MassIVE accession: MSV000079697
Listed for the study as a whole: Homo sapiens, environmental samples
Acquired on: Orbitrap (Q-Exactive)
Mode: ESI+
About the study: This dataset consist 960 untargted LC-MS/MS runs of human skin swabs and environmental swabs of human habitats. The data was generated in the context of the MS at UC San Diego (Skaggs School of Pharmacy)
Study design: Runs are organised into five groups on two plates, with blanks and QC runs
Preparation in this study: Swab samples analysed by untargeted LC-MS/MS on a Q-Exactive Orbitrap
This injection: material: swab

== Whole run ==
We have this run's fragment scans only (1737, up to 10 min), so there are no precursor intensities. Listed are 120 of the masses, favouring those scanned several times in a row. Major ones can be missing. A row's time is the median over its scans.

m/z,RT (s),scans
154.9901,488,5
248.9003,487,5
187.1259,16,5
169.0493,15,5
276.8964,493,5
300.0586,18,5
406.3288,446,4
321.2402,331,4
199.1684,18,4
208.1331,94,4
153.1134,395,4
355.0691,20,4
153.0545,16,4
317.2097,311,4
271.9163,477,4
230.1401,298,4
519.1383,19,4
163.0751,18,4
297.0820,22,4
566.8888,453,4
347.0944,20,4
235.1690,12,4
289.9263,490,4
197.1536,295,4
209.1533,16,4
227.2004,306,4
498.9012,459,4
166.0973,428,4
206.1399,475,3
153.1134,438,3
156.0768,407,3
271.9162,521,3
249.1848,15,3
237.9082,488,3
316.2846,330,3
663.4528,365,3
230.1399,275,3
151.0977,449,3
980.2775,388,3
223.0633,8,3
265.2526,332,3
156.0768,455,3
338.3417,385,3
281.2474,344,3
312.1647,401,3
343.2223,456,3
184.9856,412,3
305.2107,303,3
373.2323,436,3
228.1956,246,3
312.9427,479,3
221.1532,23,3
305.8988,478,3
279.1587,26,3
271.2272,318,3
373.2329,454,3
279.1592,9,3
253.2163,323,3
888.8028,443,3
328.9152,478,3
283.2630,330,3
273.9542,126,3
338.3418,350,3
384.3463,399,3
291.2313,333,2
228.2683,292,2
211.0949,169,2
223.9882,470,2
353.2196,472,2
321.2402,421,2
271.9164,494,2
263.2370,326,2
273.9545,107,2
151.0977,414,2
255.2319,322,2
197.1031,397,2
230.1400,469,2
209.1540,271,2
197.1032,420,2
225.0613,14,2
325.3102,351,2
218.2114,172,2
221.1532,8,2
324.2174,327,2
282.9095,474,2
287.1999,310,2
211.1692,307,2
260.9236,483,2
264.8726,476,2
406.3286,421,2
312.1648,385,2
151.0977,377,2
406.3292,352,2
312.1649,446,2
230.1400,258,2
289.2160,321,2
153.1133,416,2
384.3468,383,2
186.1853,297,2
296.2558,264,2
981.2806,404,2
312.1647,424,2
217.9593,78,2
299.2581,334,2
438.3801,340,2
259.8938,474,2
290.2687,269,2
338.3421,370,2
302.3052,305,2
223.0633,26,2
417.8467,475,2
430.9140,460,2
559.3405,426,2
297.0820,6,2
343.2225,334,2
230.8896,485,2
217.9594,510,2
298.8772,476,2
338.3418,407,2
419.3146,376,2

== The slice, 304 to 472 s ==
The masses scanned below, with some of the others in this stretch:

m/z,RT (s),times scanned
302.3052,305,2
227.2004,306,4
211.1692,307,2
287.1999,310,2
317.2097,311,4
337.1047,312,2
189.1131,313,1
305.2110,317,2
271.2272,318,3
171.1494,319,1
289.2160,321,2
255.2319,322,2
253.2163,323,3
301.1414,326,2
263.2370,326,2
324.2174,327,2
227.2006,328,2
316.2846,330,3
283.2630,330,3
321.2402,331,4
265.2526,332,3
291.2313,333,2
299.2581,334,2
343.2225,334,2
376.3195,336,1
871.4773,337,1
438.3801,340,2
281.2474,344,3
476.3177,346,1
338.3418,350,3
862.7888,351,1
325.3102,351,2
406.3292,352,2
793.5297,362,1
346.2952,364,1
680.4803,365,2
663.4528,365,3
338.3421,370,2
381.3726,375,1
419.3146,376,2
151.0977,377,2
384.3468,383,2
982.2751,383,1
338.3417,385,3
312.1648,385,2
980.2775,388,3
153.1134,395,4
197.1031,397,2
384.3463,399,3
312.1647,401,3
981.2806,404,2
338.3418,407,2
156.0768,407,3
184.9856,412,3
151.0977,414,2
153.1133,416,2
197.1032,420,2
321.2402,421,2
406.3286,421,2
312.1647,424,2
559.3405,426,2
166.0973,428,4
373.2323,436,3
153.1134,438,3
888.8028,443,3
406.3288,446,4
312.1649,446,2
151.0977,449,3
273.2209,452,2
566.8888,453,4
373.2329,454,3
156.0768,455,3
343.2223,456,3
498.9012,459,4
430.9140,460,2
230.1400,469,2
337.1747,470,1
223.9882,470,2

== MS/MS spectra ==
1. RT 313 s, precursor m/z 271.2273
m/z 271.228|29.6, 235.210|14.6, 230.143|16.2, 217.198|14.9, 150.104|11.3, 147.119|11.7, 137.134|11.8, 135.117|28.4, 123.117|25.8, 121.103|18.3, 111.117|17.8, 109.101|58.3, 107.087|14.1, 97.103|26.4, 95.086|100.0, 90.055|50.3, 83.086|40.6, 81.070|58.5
Ion C16H31O3+, likely [M+H]+ of C16H30O3; structure open.
Peaks:
- 271.228: C16H31O3+ (precursor)
- 135.117: C10H15+
- 123.117: C9H15+
- 111.117: C8H15+
- 109.101: C8H13+
- 95.086: C7H11+
- 83.086: C6H11+
- 81.070: C6H9+

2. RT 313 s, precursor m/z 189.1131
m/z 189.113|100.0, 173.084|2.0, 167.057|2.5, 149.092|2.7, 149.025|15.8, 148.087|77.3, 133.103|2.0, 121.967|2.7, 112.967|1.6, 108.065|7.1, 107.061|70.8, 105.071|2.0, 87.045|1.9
Ion formula C10H13N4+; adduct and structure open. A better scan would help confirm this.
Peaks:
- 189.113: C10H13N4+ (precursor)
- 148.087: C8H10N3+ loss of C2H3N
- 107.061: C6H7N2+ loss of C4H6N2

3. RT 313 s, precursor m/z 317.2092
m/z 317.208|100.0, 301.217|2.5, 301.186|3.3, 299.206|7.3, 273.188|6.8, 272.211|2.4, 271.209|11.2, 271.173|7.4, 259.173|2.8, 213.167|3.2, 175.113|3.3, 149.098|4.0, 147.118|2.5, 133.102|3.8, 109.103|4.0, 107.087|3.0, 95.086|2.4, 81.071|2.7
Tentative composition C18H30NaO3+. A better scan would help confirm this.

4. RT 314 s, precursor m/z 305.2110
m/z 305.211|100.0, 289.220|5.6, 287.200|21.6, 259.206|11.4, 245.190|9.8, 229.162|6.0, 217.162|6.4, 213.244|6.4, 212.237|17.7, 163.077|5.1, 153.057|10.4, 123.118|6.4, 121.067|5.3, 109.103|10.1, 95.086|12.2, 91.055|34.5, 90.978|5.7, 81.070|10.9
Ion formula C19H29O3+; adduct and structure open.

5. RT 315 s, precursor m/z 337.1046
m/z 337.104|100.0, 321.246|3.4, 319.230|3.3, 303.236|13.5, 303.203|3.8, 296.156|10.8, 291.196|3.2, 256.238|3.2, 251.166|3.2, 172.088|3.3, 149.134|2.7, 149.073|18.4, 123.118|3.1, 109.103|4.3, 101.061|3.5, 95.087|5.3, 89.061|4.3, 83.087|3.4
Tentative composition C18H18NaO5+. A better scan would help confirm this.

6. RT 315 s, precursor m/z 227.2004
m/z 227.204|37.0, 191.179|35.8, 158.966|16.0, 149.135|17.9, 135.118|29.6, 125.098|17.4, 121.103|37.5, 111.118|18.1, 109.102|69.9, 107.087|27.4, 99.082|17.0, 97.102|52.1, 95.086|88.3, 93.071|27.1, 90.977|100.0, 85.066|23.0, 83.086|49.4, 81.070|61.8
Ion formula C14H27O2+; adduct and structure open. A better scan would help confirm this.

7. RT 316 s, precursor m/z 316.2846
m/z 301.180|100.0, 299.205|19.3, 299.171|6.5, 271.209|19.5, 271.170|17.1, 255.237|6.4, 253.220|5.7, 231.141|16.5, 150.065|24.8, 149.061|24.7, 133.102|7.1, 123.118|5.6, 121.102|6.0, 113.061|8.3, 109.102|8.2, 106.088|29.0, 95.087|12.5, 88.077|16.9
Ion formula C18H38NO3+; adduct and structure open. A better scan would help confirm this. Some main peaks are unassigned, so the spectrum may be mixed.

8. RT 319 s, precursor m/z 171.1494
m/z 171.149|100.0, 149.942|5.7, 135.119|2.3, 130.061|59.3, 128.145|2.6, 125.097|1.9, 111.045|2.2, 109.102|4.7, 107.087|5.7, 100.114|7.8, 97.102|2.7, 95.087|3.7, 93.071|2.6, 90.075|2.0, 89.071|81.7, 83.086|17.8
Ion C9H19N2O+, likely [M+H]+ of C9H18N2O; structure open.
Possible structures for C9H18N2O [M+H]+ (probability):
- 1-Cyclohexyl-3-ethylurea, CCNC(=O)NC1CCCCC1 12%
- other 88%
Peaks:
- 171.149: C9H19N2O+ (precursor)
- 109.102: C8H13+ loss of CH6N2O
- 95.087: C7H11+ loss of C2H8N2O
- 89.071: C3H9N2O+ loss of C6H10
- 83.086: C6H11+ loss of C3H8N2O

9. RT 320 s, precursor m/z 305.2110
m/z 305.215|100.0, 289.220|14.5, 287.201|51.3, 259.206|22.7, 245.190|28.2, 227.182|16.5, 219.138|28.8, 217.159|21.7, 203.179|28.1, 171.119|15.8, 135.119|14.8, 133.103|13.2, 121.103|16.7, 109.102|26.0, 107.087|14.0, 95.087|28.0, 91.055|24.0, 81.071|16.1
Precursor loses H2O to 287.201, CH2O2 to 259.206, C2H4O2 to 245.190. Fragments with one fitting formula: 109.102 C8H13+, 91.055 C7H7+.

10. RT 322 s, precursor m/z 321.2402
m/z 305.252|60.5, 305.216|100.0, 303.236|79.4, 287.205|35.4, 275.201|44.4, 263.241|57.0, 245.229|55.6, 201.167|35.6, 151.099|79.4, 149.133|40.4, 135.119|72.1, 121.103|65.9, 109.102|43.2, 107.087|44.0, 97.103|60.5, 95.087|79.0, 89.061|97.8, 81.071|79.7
Fragments with one fitting formula: 151.099 C7H11N4+.

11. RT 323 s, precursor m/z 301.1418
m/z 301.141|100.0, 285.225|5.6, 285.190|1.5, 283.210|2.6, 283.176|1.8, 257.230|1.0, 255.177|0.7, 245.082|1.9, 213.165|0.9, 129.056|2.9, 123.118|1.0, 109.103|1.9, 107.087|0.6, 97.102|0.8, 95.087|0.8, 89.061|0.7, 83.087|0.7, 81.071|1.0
Tentative composition C16H22NaO4+. A better scan would help confirm this.

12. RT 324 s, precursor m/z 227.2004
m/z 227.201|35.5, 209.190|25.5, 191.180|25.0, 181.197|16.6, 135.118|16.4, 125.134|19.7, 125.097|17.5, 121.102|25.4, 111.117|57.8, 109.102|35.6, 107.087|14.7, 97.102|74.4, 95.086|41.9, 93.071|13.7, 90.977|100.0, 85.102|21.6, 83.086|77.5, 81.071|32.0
Ion C14H27O2+, likely [M+H]+ of C14H26O2; structure open.
Possible structures (probability):
- delta-Tetradecalactone, CCCCCCCCCC1CCCC(=O)O1 as [M+H]+ 25%
- gamma-Tetradecalactone, CCCCCCCCCCC1CCC(=O)O1 as [M+H]+ 7%
- hydroxytetradecanoate, CCCCCCCCCCCC(O)CC(=O)O as [M+H-H2O]+ 6%
- other 62%
Peaks:
- 227.201: C14H27O2+ (precursor)
- 209.190: C14H25O+ loss of H2O
- 191.180: C14H23+ loss of 2 H2O
- 121.102: C9H13+
- 111.117: C8H15+
- 109.102: C8H13+
- 97.102: C7H13+
- 95.086: C7H11+
- 85.102: C6H13+
- 83.086: C6H11+
- 81.071: C6H9+

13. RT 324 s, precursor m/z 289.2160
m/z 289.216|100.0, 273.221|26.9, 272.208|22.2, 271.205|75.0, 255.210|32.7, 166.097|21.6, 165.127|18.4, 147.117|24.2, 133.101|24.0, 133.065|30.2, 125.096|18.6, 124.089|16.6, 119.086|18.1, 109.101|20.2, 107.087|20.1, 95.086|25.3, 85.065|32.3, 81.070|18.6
Ion formula C19H29O2+; adduct and structure open.

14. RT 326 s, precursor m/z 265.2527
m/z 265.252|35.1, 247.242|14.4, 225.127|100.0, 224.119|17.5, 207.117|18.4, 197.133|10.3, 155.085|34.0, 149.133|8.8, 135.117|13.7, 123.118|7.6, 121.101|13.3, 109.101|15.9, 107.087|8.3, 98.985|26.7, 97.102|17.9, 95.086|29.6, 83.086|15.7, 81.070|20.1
Ion formula C18H33O+; adduct and structure open. Some main peaks are unassigned, so the spectrum may be mixed.

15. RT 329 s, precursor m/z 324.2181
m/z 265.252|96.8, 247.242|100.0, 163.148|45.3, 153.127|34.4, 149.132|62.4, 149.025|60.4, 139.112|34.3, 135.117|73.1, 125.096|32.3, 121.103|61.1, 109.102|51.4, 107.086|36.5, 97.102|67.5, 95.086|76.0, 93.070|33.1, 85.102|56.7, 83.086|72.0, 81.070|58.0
Ion C18H30NO4+, likely [M+NH4]+ of C18H26O4; structure open.
Peaks:
- 163.148: C12H19+
- 153.127: C10H17O+
- 149.132: C11H17+
- 139.112: C9H15O+
- 135.117: C10H15+
- 125.096: C8H13O+
- 109.102: C8H13+
- 107.086: C8H11+
- 97.102: C7H13+
- 95.086: C7H11+
- 93.070: C7H9+
- 85.102: C6H13+
- 83.086: C6H11+
- 81.070: C6H9+

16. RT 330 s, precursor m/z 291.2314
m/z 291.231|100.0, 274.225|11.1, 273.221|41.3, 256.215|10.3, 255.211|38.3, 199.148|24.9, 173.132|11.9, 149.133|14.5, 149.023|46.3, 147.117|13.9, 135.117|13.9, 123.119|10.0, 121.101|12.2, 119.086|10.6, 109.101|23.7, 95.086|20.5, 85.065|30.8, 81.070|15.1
Ion formula C19H31O2+; adduct and structure open. May be an in-source fragment.

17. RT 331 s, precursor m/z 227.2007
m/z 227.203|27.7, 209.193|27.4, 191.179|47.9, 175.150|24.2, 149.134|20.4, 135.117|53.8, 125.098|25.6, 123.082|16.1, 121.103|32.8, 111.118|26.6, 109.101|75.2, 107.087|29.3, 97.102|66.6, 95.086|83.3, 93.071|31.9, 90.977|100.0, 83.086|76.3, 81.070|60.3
Ion C14H27O2+, likely [M+H]+ of C14H26O2; structure open.
Peaks:
- 227.203: C14H27O2+ (precursor)
- 191.179: C14H23+ loss of 2 H2O
- 123.082: C8H11O+
- 109.101: C8H13+
- 97.102: C7H13+
- 95.086: C7H11+
- 83.086: C6H11+
- 81.070: C6H9+

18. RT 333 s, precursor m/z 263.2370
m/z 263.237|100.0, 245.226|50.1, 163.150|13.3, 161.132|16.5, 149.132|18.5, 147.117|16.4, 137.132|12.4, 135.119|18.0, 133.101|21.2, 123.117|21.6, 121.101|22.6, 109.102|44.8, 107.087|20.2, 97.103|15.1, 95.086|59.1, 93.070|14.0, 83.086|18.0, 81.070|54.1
Ion formula C18H31O+; adduct and structure open. Class: Fatty Acyls.
Peaks:
- 263.237: C18H31O+ (precursor)
- 161.132: C12H17+
- 149.132: C11H17+
- 147.117: C11H15+
- 137.132: C10H17+
- 133.101: C10H13+
- 123.117: C9H15+
- 121.101: C9H13+
- 109.102: C8H13+
- 95.086: C7H11+
- 93.070: C7H9+
- 83.086: C6H11+
- 81.070: C6H9+

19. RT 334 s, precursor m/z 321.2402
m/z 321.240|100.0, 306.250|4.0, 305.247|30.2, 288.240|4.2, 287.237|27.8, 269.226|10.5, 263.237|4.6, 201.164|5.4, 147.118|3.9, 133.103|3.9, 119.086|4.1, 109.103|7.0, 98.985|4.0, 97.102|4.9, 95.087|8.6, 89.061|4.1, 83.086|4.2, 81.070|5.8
Ion C18H34NaO3+, likely [M+Na]+ of C18H34O3; structure open.

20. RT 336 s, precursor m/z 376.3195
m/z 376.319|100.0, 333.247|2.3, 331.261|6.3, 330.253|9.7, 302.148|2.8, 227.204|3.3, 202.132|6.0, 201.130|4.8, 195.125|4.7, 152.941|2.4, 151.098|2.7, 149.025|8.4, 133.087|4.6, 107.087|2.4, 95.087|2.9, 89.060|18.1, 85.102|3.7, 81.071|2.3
Fragments with one fitting formula: 151.098 C7H11N4+, 89.060 C4H9O2+.

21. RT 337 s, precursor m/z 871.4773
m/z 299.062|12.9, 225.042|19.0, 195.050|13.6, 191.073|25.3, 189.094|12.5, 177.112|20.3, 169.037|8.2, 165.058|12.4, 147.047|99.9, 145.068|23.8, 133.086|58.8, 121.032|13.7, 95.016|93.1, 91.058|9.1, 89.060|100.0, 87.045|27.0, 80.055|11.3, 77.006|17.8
Fragments with one fitting formula: 133.086 C6H13O3+, 89.060 C4H9O2+, 87.045 C4H7O2+.

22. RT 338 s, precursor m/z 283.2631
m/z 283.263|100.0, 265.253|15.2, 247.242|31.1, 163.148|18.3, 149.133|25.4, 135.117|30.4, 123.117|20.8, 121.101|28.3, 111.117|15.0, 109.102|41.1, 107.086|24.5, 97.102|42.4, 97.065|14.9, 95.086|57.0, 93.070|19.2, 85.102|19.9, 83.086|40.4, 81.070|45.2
Tentative: FA 18:1 (C18H34O2, [M+H]+). (fatty acid).
Peaks:
- 283.263: C18H35O2+ (precursor)
- 265.253: C18H33O+ loss of H2O
- 247.242: C18H31+ loss of 2 H2O
- 149.133: C11H17+
- 135.117: C10H15+
- 123.117: C9H15+
- 121.101: C9H13+
- 111.117: C8H15+
- 109.102: C8H13+
- 107.086: C8H11+
- 97.102: C7H13+
- 97.065: C6H9O+
- 95.086: C7H11+
- 93.070: C7H9+
- 85.102: C6H13+
- 83.086: C6H11+
- 81.070: C6H9+

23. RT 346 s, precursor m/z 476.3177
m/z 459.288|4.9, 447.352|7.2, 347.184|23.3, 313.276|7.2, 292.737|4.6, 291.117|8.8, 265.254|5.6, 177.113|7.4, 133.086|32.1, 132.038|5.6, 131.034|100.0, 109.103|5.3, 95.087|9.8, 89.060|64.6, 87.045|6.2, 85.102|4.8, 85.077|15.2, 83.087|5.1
Fragments with one fitting formula: 133.086 C6H13O3+, 131.034 C5H7O4+, 89.060 C4H9O2+.

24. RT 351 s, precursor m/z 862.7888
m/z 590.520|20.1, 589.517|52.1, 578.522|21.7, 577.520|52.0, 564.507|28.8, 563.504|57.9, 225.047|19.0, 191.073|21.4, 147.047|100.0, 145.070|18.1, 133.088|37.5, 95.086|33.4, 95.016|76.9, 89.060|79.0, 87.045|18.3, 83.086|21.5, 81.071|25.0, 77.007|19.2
Ion formula C54H104NO6+; adduct and structure open.

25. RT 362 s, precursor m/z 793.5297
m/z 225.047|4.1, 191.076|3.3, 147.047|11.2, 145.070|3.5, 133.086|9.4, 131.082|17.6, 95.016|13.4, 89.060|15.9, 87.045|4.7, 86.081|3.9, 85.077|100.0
Tentative composition C41H77O14+. Another ion of the same compound would help confirm this. Some main peaks are unassigned, so the spectrum may be mixed.

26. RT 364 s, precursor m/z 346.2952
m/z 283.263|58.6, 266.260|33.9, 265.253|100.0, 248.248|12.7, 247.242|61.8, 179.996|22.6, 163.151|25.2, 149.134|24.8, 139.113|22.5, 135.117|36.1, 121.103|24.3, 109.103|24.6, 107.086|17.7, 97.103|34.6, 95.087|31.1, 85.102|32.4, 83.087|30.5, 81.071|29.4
Tentative composition C19H40NO4+. This spectrum alone may not be enough to confirm it.

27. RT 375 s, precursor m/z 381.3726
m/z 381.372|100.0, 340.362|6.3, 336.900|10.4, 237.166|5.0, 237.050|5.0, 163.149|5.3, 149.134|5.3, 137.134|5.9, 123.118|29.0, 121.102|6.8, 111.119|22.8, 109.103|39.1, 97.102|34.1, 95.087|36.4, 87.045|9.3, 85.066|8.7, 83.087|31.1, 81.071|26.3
Fragments with one fitting formula: 163.149 C12H19+, 97.102 C7H13+.

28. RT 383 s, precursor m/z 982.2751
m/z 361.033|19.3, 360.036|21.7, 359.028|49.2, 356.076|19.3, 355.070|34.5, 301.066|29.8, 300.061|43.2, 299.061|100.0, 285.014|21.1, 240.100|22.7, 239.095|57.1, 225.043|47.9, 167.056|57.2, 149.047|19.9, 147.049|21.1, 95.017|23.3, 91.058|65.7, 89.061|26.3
Reads as siloxane background ion.

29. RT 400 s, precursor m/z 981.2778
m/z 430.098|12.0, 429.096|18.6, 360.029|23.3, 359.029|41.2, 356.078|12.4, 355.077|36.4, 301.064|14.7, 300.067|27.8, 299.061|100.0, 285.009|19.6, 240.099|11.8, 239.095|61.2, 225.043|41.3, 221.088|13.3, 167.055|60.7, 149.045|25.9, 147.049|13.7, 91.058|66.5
Reads as siloxane background ion.

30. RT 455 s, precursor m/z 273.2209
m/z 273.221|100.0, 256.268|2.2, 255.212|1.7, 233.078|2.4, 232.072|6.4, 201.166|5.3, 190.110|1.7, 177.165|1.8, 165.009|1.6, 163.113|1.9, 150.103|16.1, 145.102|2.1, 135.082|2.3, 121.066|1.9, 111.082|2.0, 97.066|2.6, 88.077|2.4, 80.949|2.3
Tentative composition C19H29O+. A better scan would help confirm this.

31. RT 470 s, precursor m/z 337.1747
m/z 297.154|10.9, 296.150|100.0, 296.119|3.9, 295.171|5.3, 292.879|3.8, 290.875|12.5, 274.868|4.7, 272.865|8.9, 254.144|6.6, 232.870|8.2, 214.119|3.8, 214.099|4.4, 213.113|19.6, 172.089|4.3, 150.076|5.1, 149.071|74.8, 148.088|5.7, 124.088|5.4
Candidate ion formulas, none certain: C17H25N2O5+ 0.12. Fragments with one fitting formula: 149.071 C8H9N2O+.

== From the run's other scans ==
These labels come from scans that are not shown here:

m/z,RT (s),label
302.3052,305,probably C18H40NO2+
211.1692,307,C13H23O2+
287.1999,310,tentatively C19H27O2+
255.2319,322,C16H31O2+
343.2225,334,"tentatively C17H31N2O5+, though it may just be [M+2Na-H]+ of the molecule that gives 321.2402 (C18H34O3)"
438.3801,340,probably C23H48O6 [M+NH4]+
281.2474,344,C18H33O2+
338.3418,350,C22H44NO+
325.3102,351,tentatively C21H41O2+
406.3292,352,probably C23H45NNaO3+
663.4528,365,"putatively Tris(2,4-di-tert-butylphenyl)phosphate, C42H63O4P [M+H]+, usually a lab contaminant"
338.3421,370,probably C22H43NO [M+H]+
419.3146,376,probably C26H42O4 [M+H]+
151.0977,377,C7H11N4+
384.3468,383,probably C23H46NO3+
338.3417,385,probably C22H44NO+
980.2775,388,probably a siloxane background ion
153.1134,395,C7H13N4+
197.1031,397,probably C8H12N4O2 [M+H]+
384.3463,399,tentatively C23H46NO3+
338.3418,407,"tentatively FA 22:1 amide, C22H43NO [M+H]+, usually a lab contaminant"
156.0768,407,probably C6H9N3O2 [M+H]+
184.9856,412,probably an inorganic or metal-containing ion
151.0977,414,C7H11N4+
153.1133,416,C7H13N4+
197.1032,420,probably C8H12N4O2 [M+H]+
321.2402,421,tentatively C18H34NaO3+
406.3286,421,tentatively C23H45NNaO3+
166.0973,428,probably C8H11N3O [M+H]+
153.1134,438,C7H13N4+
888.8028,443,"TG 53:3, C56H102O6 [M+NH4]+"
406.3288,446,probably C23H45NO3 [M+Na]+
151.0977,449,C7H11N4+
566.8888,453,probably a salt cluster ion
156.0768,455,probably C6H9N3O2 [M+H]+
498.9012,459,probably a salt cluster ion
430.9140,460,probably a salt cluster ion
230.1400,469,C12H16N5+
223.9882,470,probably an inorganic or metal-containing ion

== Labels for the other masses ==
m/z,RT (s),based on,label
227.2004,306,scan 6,probably C14H27O2+
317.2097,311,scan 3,tentatively C18H30NaO3+
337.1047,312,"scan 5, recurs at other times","tentatively C18H18NaO5+ (perhaps background, or a peak's tail)"
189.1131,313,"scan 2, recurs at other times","probably C10H13N4+ (perhaps background, or a peak's tail)"
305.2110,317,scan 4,probably C19H29O3+
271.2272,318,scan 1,probably C16H30O3 [M+H]+
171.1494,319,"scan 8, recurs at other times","probably C9H18N2O [M+H]+ (perhaps background, or a peak's tail)"
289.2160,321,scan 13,probably C19H29O2+
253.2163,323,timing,probably [M+H-H2O]+ of the molecule that gives 271.2272 (C16H30O3)
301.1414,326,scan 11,tentatively C16H22NaO4+
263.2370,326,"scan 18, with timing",probably [M+H-2H2O]+ of the molecule that gives 321.2402 (C18H34O3)
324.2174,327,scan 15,probably C18H26O4 [M+NH4]+
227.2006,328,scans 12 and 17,probably C14H26O2 [M+H]+
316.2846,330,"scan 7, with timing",probably [M+NH4]+ of the molecule that gives 321.2402 (C18H34O3)
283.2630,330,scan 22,"tentatively FA 18:1 or an isomer, C18H34O2 [M+H]+"
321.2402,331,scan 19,probably C18H34O3 [M+Na]+
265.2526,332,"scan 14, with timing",probably [M+H-H2O]+ of the molecule that gives 283.2630 (tentatively FA 18:1 or an isomer)
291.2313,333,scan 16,probably C19H31O2+
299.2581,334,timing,probably [M+H]+ of the molecule that gives 321.2402 (C18H34O3)
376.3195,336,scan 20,unknown
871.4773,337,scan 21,unknown
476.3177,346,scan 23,unknown
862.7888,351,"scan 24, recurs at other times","probably C54H104NO6+ (perhaps background, or a peak's tail)"
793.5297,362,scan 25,tentatively C41H77O14+ (the spectrum may be mixed)
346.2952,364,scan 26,tentatively C19H40NO4+
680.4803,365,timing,"probably [M+NH4]+ of the molecule that gives 663.4528 (putatively Tris(2,4-di-tert-butylphenyl)phosphate), usually a lab contaminant"
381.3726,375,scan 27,unknown
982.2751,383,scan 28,probably a siloxane background ion
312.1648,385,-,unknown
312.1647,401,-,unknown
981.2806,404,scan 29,probably a siloxane background ion
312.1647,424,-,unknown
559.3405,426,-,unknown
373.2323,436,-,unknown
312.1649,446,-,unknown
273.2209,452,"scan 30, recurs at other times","tentatively C19H29O+ (perhaps background, or a peak's tail)"
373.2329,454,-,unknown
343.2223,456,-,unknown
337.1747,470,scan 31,unknown

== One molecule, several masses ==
- At 318 s, 2 masses probably come from one molecule, C16H30O3: 271.2272 [M+H]+ and 253.2163 [M+H-H2O]+.
- At 330 s, 2 masses probably come from one molecule, tentatively FA 18:1 or an isomer (C18H34O2): 283.2630 [M+H]+ and 265.2526 [M+H-H2O]+.
- At 331 s, 4 masses probably come from one molecule, C18H34O3: 321.2402 [M+Na]+, 299.2581 [M+H]+, 316.2846 [M+NH4]+ and 263.2370 [M+H-2H2O]+.
- At 365 s, 2 masses probably come from one molecule, putatively Tris(2,4-di-tert-butylphenyl)phosphate (C42H63O4P), usually a lab contaminant: 663.4528 [M+H]+ and 680.4803 [M+NH4]+.